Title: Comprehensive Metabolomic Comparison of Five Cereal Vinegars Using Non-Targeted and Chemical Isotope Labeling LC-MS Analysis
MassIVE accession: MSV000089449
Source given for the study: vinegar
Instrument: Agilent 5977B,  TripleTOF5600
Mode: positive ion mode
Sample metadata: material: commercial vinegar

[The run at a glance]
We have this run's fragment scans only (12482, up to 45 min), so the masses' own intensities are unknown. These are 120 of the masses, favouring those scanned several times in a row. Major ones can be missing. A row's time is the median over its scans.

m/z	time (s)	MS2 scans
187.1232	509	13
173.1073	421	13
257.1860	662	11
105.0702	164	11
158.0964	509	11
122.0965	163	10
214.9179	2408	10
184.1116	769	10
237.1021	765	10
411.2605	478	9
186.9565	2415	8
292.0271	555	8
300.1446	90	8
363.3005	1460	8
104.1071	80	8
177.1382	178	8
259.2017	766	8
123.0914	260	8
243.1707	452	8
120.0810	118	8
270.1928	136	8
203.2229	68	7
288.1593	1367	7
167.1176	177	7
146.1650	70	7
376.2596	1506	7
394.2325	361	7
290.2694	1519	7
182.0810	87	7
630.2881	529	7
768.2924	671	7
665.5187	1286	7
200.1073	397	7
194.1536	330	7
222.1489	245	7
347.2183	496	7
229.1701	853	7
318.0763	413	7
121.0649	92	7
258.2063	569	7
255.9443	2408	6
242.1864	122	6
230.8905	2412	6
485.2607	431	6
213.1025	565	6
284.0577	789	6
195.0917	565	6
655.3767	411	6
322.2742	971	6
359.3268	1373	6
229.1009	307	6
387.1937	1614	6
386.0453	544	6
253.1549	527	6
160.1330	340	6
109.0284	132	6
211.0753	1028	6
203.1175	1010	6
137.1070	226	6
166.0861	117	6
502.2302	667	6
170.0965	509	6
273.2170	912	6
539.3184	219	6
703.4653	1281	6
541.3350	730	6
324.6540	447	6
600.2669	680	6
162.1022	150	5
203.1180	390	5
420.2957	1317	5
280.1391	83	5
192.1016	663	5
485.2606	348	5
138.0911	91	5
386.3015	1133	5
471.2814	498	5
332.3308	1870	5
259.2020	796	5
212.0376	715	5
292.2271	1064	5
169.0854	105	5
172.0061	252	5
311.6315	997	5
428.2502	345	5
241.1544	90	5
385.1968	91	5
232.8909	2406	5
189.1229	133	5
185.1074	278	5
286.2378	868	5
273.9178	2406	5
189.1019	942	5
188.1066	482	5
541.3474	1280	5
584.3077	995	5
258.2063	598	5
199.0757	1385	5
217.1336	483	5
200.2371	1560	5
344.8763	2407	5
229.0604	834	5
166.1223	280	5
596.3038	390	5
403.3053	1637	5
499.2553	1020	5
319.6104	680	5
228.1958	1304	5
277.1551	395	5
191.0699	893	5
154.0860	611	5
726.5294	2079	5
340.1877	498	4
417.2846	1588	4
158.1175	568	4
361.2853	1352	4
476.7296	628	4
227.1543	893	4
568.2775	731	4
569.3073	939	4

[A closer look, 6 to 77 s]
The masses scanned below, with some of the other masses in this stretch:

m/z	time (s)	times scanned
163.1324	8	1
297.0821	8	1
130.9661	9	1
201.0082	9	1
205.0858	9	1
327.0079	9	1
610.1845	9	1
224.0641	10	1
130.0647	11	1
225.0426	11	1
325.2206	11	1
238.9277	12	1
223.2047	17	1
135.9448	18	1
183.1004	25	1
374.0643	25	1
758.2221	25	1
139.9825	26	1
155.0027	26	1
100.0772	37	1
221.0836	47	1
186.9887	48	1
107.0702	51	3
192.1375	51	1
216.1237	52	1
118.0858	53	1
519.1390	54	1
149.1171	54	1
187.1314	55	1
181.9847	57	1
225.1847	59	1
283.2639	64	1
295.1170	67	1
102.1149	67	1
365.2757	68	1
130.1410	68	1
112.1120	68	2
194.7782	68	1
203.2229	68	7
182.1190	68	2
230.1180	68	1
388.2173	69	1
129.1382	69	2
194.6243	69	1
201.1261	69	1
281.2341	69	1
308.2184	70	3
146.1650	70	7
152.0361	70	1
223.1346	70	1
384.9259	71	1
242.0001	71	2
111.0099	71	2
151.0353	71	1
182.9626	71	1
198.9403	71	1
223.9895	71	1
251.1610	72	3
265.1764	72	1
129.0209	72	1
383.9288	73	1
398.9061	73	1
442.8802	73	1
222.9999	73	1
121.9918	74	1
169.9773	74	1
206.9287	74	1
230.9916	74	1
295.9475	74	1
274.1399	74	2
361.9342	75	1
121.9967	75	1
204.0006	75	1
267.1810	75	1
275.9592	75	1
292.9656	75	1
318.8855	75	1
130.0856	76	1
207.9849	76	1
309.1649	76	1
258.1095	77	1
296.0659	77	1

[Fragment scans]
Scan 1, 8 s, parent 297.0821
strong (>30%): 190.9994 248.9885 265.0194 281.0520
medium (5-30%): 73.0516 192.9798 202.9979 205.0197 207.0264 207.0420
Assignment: Reads as siloxane background ion.

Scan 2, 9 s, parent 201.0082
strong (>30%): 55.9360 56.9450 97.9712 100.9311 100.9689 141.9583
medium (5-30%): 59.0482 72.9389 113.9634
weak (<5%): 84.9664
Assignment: Reads as inorganic or metal-containing ion.

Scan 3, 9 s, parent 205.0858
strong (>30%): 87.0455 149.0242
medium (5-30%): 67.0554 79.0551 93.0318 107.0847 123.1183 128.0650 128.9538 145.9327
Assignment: Ion formula probably C12H13O3+.

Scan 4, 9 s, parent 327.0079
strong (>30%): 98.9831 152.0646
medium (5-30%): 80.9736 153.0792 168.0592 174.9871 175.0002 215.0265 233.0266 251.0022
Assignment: Ion formula probably C9H19Cl3O4P+. The call may need more than this one scan.

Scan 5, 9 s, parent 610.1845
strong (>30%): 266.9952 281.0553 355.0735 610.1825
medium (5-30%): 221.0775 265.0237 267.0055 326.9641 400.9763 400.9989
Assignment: Reads as siloxane background ion.

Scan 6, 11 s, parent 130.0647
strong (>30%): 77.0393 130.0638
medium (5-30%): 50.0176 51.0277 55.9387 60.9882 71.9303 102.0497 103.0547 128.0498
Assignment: Precursor loses HCN to 103.0547. Formula candidates: C9H8N+, score 0.75. Under C9H8N+: peaks explained: 103.0547 C8H7+, 77.0393 C6H5+. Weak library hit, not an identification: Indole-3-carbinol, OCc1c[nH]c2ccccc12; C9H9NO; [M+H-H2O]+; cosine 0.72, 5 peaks.

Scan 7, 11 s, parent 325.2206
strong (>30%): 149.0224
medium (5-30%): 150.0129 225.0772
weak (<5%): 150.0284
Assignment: Ion formula probably C18H30NO4+. What was isolated is the M+1 isotope of that ion.

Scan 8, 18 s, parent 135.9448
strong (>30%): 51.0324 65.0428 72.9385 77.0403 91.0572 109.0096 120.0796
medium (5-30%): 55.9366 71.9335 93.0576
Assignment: Formula: undetermined. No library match.

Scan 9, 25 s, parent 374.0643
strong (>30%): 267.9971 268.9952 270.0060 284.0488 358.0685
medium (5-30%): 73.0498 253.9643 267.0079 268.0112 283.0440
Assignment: Formula: undetermined. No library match.

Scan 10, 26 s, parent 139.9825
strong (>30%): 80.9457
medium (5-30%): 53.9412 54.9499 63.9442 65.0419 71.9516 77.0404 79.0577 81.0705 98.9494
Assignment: Reads as inorganic or metal-containing ion.

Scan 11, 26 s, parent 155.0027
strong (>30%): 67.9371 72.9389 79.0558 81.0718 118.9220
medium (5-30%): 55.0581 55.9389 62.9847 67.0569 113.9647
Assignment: Formula: undetermined. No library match.

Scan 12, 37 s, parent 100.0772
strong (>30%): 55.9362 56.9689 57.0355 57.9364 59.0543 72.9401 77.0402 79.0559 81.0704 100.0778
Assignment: Formula: undetermined. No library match.

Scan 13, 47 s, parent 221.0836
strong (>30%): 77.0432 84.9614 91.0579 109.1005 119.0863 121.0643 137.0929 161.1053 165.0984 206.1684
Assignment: By mass alone: 119.0863 C9H11+. Formula: undetermined. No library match.

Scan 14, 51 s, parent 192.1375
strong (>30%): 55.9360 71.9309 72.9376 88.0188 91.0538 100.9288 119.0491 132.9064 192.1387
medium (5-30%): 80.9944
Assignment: Ion C12H18NO+, likely [M+H]+ of C12H17NO; structure open. Much of the strong signal is not assigned to this ion.

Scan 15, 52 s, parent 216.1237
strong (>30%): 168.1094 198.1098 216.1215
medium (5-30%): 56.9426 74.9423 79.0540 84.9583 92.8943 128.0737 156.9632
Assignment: By mass alone: 79.0540 C6H7+. Formula: undetermined. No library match.

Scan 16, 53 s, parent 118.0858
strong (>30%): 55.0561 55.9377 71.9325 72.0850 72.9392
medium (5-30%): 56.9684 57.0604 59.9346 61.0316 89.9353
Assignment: The ion is C5H12NO2+. Much of the strong signal is not assigned to this ion.

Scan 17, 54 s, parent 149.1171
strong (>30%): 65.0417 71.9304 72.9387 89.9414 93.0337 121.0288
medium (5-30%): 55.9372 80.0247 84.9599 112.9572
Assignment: Ion formula probably C7H17O3+. The call may need more than this one scan. Much of the strong signal is not assigned to this ion.

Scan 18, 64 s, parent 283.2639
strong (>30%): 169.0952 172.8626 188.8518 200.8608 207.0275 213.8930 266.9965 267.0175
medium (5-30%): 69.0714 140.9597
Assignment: Ion formula probably C18H35O2+. The call may need more than this one scan. Much of the strong signal is not assigned to this ion.

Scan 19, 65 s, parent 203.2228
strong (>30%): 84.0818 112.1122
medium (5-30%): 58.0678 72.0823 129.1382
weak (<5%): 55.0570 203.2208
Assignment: [M+H]+, C10H26N4, C(N)CCNCCCCNCCCN, Spermine [level 2] No standard was run, so an isomer is possible. (Organic nitrogen compounds / Organonitrogen compounds).
Assigned peaks:
  84.0818 = C5H10N+
  129.1382 = C7H17N2+ (*CCCCNCCCN)

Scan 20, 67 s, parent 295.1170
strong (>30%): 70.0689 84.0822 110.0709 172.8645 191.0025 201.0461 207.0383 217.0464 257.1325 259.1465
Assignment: By mass alone: 84.0822 C5H10N+. Formula: undetermined. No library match.

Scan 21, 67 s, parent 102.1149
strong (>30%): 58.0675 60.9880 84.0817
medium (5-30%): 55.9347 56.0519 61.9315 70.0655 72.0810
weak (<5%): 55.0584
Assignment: By mass alone: 72.0810 C4H10N+. Formula: undetermined. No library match.

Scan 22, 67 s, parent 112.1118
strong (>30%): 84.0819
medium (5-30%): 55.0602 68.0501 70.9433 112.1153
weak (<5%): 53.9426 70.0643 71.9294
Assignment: The ion is C7H14N+. Another ion of the same compound would help confirm this.
Assigned peaks:
  68.0501 = C4H6N+ loss of C3H8
  84.0819 = C5H10N+ loss of C2H4

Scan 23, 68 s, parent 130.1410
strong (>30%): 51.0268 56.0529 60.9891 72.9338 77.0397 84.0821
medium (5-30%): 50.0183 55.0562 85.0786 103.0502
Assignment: Formula: undetermined. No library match.

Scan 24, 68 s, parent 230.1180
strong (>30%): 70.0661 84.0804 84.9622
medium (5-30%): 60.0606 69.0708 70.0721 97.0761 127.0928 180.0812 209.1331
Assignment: Ion formula probably C14H16NO2+.
Assigned peaks:
  69.0708 = C5H9+
  70.0661 = C4H8N+
  84.0804 = C5H10N+
  180.0812 = C13H10N+

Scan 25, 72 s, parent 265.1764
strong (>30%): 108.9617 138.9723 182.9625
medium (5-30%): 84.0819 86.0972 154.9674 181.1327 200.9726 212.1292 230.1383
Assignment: By mass alone: 86.0972 C5H12N+, 84.0819 C5H10N+. Formula: undetermined. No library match.

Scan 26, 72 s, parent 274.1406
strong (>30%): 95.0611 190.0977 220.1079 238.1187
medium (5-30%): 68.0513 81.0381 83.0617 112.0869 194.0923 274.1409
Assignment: Ion C11H20N3O5+, likely [M+H]+ of C11H19N3O5; structure open.
Ranked candidates for C11H19N3O5 [M+H]+:
  O=CC(NCCc1c[nH]cn1)C(O)C(O)C(O)CO (in silico): 8%
  O=C(CNCCc1cnc[nH]1)C(O)C(O)C(O)CO (in silico): 5%
  something else: 87%
Assigned peaks:
  83.0617 = C4H7N2+
  95.0611 = C5H7N2+
  112.0869 = C5H10N3+
  190.0977 = C10H12N3O+
  194.0923 = C9H12N3O2+
  220.1079 = C11H14N3O2+ loss of 3 H2O
  238.1187 = C11H16N3O3+ loss of 2 H2O
  274.1409 = C11H20N3O5+ precursor

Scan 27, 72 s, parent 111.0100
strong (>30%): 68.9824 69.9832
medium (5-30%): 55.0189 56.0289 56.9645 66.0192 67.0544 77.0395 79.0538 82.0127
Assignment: Reads as inorganic or metal-containing ion.

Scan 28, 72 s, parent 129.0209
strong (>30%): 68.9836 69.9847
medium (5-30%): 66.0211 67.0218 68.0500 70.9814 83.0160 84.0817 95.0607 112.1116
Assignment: By mass alone: 68.0500 C4H6N+. Formula: undetermined. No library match.

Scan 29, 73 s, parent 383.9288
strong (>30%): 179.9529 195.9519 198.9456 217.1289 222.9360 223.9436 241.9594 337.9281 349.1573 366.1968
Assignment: Formula: undetermined. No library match.

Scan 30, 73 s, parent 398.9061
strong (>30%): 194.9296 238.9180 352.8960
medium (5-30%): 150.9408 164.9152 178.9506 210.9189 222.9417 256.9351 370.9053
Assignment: Reads as inorganic or metal-containing ion.

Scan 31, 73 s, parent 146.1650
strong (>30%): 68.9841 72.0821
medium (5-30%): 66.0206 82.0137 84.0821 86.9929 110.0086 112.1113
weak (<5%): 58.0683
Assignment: The ion is C7H20N3+. Much of the strong signal is not assigned to this ion.

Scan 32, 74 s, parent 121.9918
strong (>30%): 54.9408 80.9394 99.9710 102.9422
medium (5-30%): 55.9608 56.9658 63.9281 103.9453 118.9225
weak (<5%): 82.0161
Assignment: Reads as inorganic or metal-containing ion.

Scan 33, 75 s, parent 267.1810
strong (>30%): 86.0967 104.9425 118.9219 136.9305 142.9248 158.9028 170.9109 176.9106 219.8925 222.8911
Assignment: By mass alone: 86.0967 C5H12N+. Formula: undetermined. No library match.

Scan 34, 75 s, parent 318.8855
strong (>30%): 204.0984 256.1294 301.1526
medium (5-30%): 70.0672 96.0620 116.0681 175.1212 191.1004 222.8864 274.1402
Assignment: Formula: undetermined. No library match.

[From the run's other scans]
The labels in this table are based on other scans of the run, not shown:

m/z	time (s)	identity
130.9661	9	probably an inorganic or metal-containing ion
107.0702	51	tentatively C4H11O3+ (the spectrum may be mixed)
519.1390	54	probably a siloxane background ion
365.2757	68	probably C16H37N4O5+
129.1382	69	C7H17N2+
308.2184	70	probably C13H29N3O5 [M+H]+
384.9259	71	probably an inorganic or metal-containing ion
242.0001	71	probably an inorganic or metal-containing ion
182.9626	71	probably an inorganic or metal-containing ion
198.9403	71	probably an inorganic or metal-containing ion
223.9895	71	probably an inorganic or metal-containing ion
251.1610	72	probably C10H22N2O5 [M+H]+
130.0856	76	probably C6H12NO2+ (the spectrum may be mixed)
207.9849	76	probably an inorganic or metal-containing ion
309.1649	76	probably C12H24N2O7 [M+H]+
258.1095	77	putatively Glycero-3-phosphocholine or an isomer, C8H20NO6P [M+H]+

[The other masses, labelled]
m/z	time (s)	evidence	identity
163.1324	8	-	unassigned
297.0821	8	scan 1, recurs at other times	probably a siloxane background ion (perhaps background, or a peak's tail)
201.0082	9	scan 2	probably an inorganic or metal-containing ion
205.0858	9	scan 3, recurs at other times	tentatively C12H13O3+ (perhaps background, or a peak's tail)
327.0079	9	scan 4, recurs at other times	tentatively C9H19Cl3O4P+ (perhaps background, or a peak's tail)
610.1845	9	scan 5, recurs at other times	probably a siloxane background ion (perhaps background, or a peak's tail)
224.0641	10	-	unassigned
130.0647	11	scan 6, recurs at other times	unassigned (perhaps background, or a peak's tail)
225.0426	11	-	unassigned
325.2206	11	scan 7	perhaps an isotope peak of C18H30NO4+
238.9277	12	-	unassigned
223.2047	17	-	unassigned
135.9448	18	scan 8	unassigned
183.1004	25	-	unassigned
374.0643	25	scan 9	unassigned
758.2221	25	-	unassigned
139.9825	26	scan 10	probably an inorganic or metal-containing ion
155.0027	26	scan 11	unassigned
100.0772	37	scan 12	unassigned
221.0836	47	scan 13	unassigned
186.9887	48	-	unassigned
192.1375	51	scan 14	probably C12H17NO [M+H]+ (the spectrum may be mixed)
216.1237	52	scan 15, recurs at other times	unassigned (perhaps background, or a peak's tail)
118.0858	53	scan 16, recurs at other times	probably C5H12NO2+ (the spectrum may be mixed) (perhaps background, or a peak's tail)
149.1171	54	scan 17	tentatively C7H17O3+ (the spectrum may be mixed)
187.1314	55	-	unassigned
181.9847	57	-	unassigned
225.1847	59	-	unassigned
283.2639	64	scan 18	tentatively C18H35O2+ (the spectrum may be mixed)
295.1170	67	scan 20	unassigned
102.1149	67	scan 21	unassigned
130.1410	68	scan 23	unassigned
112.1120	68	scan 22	probably C7H14N+
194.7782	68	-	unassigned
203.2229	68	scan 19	putatively Spermine, C10H26N4 [M+H]+
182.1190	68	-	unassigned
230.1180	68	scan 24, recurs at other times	tentatively C14H16NO2+ (perhaps background, or a peak's tail)
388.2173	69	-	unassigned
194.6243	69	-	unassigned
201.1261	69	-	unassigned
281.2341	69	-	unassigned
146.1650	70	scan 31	probably C7H20N3+ (the spectrum may be mixed)
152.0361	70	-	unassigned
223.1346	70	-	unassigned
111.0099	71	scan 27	probably an inorganic or metal-containing ion
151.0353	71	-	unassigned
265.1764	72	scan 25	unassigned
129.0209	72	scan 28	unassigned
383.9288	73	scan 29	unassigned
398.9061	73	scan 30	probably an inorganic or metal-containing ion
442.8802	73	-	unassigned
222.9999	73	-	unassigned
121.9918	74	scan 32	probably an inorganic or metal-containing ion
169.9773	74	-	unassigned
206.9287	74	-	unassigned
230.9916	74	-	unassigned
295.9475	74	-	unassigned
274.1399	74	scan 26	probably C11H19N3O5 [M+H]+
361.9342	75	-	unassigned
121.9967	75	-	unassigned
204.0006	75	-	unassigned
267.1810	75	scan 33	unassigned
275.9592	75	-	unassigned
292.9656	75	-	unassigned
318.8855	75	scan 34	unassigned
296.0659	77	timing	probably [M+K]+ of the molecule that gives 258.1095 (putatively Glycero-3-phosphocholine or an isomer)

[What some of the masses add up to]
- At 77 s, 2 masses probably come from one molecule, putatively Glycero-3-phosphocholine or an isomer (C8H20NO6P): 258.1095 [M+H]+ and 296.0659 [M+K]+.